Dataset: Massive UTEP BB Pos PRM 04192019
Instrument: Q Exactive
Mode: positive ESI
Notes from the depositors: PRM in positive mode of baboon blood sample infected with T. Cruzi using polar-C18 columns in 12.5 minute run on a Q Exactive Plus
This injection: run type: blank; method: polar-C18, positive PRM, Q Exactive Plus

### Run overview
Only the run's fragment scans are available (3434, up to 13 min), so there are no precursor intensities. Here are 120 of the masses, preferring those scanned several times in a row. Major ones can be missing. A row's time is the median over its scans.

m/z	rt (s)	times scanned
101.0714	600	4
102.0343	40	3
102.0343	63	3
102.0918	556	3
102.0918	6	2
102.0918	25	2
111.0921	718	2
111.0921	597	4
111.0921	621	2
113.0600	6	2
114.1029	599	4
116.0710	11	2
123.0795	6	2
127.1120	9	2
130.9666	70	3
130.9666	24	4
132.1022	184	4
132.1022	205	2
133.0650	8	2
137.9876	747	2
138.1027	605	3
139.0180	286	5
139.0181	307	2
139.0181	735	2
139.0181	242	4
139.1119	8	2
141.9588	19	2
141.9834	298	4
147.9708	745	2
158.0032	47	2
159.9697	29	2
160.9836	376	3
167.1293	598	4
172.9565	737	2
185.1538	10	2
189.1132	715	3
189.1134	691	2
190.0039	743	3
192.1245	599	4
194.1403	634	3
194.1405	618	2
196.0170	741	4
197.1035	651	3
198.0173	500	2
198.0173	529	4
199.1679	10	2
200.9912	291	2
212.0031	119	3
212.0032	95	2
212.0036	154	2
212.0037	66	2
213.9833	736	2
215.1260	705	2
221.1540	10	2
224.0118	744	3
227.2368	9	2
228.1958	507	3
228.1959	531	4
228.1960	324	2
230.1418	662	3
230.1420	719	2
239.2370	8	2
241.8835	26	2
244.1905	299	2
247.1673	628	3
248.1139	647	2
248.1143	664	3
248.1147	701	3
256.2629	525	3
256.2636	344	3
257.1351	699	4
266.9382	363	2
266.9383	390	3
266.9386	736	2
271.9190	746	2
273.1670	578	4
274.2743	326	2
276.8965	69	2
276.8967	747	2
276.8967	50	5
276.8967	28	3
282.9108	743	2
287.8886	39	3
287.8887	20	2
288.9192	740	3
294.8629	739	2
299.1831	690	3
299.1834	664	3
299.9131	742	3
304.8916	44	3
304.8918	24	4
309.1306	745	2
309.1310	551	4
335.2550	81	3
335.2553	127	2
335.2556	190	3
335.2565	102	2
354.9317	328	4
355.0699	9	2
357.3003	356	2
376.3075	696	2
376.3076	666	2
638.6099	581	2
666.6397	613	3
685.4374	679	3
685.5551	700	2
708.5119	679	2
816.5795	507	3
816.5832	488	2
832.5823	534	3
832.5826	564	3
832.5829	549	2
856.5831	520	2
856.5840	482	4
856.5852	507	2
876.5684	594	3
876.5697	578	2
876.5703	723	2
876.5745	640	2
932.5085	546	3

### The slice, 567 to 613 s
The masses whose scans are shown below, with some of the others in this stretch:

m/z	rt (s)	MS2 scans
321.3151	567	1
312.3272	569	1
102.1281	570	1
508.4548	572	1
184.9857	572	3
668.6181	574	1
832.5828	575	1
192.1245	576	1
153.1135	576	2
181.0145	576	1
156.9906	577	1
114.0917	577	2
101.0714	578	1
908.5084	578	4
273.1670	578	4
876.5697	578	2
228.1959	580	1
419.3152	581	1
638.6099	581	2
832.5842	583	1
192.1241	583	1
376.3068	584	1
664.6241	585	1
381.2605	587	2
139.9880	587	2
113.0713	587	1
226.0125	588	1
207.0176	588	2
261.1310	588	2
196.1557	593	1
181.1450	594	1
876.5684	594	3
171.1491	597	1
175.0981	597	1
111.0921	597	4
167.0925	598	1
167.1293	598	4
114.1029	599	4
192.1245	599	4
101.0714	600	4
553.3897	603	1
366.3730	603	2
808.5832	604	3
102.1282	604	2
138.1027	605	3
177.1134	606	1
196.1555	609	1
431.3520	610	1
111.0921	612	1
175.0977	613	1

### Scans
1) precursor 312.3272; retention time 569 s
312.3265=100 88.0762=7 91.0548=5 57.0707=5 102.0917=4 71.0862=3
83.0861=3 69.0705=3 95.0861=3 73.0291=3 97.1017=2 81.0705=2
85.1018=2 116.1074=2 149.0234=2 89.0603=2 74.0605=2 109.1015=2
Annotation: A weak lead: FA 20:0 amide, C20H41NO, [M+H]+.

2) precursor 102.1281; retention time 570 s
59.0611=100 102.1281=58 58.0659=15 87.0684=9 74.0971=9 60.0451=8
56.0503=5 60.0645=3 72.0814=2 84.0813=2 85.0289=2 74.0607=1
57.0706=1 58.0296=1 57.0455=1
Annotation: The ion is C6H16N+. This scan alone may not settle the call.

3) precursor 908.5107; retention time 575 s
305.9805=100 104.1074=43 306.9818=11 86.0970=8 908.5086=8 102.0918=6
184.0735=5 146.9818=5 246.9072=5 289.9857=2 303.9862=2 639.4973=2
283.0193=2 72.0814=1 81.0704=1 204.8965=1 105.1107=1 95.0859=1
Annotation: Small ions: 104.1074 C5H14NO+, 86.0970 C5H12N+. Often a marker: 104.1074 (choline); isomers are possible.

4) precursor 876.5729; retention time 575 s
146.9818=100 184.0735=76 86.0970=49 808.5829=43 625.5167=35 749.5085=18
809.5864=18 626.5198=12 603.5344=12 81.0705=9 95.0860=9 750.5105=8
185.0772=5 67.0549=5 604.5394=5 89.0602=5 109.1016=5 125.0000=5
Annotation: Small ions: 95.0860 C7H11+, 86.0970 C5H12N+, 81.0705 C6H9+, 67.0549 C5H7+.

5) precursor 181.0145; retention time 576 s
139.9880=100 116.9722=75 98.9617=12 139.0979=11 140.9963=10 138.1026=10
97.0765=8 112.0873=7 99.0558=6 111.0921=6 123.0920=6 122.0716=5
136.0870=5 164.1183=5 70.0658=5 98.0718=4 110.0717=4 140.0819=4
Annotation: Reads as inorganic or metal-containing ion.

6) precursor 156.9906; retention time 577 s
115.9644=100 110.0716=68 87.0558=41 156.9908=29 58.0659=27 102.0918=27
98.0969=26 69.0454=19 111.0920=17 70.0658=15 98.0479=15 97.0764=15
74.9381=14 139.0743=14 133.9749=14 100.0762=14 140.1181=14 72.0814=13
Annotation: No confident match or formula.

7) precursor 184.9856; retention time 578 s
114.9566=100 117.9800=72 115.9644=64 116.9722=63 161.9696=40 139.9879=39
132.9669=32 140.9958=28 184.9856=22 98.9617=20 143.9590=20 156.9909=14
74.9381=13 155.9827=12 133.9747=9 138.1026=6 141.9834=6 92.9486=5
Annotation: Reads as inorganic or metal-containing ion.

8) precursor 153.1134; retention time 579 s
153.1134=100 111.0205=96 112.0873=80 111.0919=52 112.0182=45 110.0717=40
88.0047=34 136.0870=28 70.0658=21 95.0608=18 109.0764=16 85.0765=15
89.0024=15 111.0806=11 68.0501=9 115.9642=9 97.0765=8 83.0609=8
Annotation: The ion is C7H13N4+. This scan alone may not settle the call.

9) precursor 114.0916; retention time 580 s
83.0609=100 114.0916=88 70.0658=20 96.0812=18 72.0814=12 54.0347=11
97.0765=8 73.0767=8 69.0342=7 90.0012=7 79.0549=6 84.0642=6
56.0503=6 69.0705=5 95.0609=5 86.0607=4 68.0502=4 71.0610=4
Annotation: Likely formula C6H11NO ([M+H]+, ion C6H12NO+).

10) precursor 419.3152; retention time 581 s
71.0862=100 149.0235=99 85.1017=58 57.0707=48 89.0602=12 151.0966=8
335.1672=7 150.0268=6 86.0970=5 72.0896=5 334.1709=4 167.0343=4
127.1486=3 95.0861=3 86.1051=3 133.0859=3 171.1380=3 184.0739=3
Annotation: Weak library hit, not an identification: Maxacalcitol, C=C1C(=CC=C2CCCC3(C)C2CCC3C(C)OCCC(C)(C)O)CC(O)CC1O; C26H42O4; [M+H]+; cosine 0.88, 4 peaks. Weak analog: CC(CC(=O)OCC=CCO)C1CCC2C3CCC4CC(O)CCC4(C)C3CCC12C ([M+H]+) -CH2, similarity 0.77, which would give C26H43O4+. Tentative formulas, best first: C26H43O4+, score 0.73. Small ions: 89.0602 C4H9O2+, 85.1017 C6H13+, 71.0862 C5H11+, 57.0707 C4H9+.

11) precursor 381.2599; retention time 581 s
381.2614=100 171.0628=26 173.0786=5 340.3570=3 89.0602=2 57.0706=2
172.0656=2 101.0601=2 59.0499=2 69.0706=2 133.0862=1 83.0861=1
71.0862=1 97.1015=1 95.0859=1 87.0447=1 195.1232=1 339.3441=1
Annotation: Ion formula probably C20H38NaO5+.

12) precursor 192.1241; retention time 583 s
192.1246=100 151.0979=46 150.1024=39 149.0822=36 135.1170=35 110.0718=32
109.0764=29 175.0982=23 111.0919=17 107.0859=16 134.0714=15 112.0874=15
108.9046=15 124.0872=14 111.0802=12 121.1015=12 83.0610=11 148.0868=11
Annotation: Peaks explained: 151.0979 C7H11N4+, 150.1024 C8H12N3+, 149.0822 C7H9N4+. Ion formula probably C9H14N5+.

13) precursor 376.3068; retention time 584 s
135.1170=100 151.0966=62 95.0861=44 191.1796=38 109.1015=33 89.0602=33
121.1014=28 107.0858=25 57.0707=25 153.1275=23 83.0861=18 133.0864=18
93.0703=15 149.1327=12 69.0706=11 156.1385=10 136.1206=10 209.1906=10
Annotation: Likely formula C20H38O5 ([M+NH4]+, ion C20H42NO5+).

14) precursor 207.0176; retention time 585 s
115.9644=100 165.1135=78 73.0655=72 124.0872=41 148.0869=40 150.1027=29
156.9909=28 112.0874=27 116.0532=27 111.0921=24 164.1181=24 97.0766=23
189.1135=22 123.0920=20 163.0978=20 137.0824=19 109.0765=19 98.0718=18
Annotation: No confident match or formula.

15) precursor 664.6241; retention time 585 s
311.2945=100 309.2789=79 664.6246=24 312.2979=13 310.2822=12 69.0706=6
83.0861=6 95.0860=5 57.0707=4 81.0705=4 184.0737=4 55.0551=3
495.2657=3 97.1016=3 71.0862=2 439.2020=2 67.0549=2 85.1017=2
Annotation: Likely formula C42H82NO4 ([M]+, ion C42H82NO4+). This scan alone may not settle the call.
Possible structures for C42H82NO4 [M]+ (probability):
  CCCCCCCCC=CCCCCCCCC(=O)OCC[N+](C)(C)CCOC(=O)CCCCCCCCCCCCCCCCC (in silico) 14%
  none of these 86%

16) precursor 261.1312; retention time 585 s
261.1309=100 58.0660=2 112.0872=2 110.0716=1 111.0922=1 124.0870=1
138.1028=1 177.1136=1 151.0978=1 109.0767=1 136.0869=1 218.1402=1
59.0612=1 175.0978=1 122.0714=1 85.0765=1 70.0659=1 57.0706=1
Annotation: Small ions: 136.0869 C7H10N3+, 124.0870 C6H10N3+, 111.0922 C6H11N2+, 109.0767 C6H9N2+, 58.0660 C3H8N+.

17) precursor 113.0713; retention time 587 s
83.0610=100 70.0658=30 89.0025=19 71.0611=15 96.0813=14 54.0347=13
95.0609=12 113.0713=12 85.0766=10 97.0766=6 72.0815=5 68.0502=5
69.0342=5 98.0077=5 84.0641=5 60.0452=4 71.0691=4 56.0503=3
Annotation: Likely formula C5H8N2O ([M+H]+, ion C5H9N2O+).

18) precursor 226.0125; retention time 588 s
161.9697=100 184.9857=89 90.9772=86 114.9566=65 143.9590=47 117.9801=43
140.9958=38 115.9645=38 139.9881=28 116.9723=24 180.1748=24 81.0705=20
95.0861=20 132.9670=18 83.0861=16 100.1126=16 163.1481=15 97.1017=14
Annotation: Reads as inorganic or metal-containing ion.

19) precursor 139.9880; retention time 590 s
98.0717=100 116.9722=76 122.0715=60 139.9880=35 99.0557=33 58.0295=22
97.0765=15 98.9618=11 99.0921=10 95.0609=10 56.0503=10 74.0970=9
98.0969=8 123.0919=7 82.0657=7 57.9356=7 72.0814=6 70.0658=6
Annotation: No confident match or formula.

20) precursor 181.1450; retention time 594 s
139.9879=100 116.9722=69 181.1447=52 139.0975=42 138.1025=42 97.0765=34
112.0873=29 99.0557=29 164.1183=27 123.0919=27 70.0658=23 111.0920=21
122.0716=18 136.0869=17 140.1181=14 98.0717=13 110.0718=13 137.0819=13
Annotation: Ion formula probably C9H17N4+.

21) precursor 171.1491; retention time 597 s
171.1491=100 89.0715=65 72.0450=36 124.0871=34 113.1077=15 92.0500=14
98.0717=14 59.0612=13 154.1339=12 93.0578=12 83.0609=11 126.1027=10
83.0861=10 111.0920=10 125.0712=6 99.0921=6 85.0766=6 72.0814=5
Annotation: Likely formula C9H18N2O ([M+H]+, ion C9H19N2O+).

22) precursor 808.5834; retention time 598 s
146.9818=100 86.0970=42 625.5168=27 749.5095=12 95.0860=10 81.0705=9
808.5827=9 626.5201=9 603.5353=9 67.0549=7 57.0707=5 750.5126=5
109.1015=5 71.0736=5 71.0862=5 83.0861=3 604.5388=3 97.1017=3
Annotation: Assigned ions: 749.5095 C41H75NaO8P+, 146.9818 C2H5NaO4P+, 95.0860 C7H11+, 86.0970 C5H12N+. Ion formula probably C44H84NNaO8P+.

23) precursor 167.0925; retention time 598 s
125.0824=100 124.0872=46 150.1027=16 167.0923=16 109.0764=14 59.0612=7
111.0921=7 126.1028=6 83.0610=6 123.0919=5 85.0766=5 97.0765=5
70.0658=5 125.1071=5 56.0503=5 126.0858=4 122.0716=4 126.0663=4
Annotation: Likely formula C7H10N4O ([M+H]+, ion C7H11N4O+). Class: Organonitrogen compounds.
Possible structures for C7H10N4O [M+H]+ (probability):
  CC(=O)Nc1nc(C)nc(C)n1 (in silico) 9%
  CC(=O)Nc1nnc(C)c(C)n1 (in silico) 5%
  N-(4-amino-2-methylpyrimidin-5-yl)acetamide, CC(=O)Nc1cnc(C)nc1N 4%
  none of these 82%

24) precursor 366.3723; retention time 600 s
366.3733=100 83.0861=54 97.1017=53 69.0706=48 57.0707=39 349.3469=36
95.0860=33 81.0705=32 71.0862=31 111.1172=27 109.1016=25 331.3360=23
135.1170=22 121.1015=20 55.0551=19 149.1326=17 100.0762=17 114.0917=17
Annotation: Fragments: 97.1017 C7H13+, 83.0861 C6H11+. Likely formula C24H47NO ([M+H]+, ion C24H48NO+). Class: Fatty Acyls.

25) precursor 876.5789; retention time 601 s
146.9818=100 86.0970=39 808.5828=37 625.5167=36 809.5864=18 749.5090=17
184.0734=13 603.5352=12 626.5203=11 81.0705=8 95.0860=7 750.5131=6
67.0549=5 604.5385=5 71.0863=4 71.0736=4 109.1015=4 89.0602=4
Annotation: Small ions: 95.0860 C7H11+, 86.0970 C5H12N+, 81.0705 C6H9+, 67.0549 C5H7+.

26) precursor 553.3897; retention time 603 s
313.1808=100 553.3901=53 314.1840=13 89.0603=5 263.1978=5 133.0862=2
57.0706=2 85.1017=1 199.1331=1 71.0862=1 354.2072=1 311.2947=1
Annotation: Assigned product ions: 313.1808 C15H30NaO3S+, 263.1978 C15H28NaO2+. Likely formula C30H58O5S ([M+Na]+, ion C30H58NaO5S+).
Possible structures for C30H58O5S [M+Na]+ (probability):
  Didodecyl 3,3'-sulphinylbispropionate, CCCCCCCCCCCCOC(=O)CC[S+]([O-])CCC(=O)OCCCCCCCCCCCC 37%
  none of these 63%

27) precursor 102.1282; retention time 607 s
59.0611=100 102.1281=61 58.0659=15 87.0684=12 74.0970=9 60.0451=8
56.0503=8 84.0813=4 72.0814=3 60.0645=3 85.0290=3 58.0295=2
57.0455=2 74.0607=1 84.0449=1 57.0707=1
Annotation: The ion is C6H16N+. May be an in-source fragment.

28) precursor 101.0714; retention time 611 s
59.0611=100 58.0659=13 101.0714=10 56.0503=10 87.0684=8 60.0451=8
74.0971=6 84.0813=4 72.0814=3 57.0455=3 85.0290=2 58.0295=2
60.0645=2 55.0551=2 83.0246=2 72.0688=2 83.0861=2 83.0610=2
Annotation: Fragments: 59.0611 C2H7N2+, 58.0659 C3H8N+. Likely formula C4H8N2O ([M+H]+, ion C4H9N2O+).

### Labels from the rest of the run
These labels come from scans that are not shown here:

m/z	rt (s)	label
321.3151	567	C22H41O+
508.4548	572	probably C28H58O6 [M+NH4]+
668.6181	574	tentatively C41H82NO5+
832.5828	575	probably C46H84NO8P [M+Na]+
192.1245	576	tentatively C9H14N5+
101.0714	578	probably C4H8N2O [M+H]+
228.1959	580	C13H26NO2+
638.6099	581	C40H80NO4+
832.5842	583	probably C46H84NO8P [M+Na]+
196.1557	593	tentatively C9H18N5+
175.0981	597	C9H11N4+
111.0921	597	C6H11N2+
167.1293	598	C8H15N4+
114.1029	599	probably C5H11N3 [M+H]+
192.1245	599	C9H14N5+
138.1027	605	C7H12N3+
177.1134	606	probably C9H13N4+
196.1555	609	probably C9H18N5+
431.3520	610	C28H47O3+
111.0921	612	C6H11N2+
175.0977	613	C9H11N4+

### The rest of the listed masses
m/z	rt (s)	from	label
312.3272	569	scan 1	tentatively FA 20:0 amide, C20H41NO [M+H]+
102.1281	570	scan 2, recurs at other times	probably C6H16N+ (perhaps background, or a peak's tail)
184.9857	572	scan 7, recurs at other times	probably an inorganic or metal-containing ion (perhaps background, or a peak's tail)
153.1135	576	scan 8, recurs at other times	probably C7H13N4+ (perhaps background, or a peak's tail)
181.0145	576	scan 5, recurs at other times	probably an inorganic or metal-containing ion (perhaps background, or a peak's tail)
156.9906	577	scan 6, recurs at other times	not assigned (perhaps background, or a peak's tail)
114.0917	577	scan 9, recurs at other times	probably C6H11NO [M+H]+ (perhaps background, or a peak's tail)
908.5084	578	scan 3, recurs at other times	not assigned (perhaps background, or a peak's tail)
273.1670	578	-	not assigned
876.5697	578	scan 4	not assigned
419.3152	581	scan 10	not assigned
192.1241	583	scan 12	tentatively C9H14N5+
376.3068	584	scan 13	probably C20H38O5 [M+NH4]+
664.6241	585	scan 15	probably C42H82NO4 [M]+
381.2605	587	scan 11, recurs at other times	tentatively C20H38NaO5+ (perhaps background, or a peak's tail)
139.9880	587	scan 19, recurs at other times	not assigned (perhaps background, or a peak's tail)
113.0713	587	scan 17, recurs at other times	probably C5H8N2O [M+H]+ (perhaps background, or a peak's tail)
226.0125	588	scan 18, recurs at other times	probably an inorganic or metal-containing ion (perhaps background, or a peak's tail)
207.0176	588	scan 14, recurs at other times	not assigned (perhaps background, or a peak's tail)
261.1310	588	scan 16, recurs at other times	not assigned (perhaps background, or a peak's tail)
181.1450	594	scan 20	tentatively C9H17N4+
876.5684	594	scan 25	not assigned
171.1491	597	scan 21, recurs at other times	probably C9H18N2O [M+H]+ (perhaps background, or a peak's tail)
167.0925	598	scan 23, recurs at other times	probably C7H10N4O [M+H]+ (perhaps background, or a peak's tail)
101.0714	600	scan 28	probably C4H8N2O [M+H]+
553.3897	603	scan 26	probably C30H58O5S [M+Na]+
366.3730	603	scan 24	probably C24H47NO [M+H]+
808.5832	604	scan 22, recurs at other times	tentatively C44H84NNaO8P+ (perhaps background, or a peak's tail)
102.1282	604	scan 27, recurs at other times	probably C6H16N+ (perhaps background, or a peak's tail)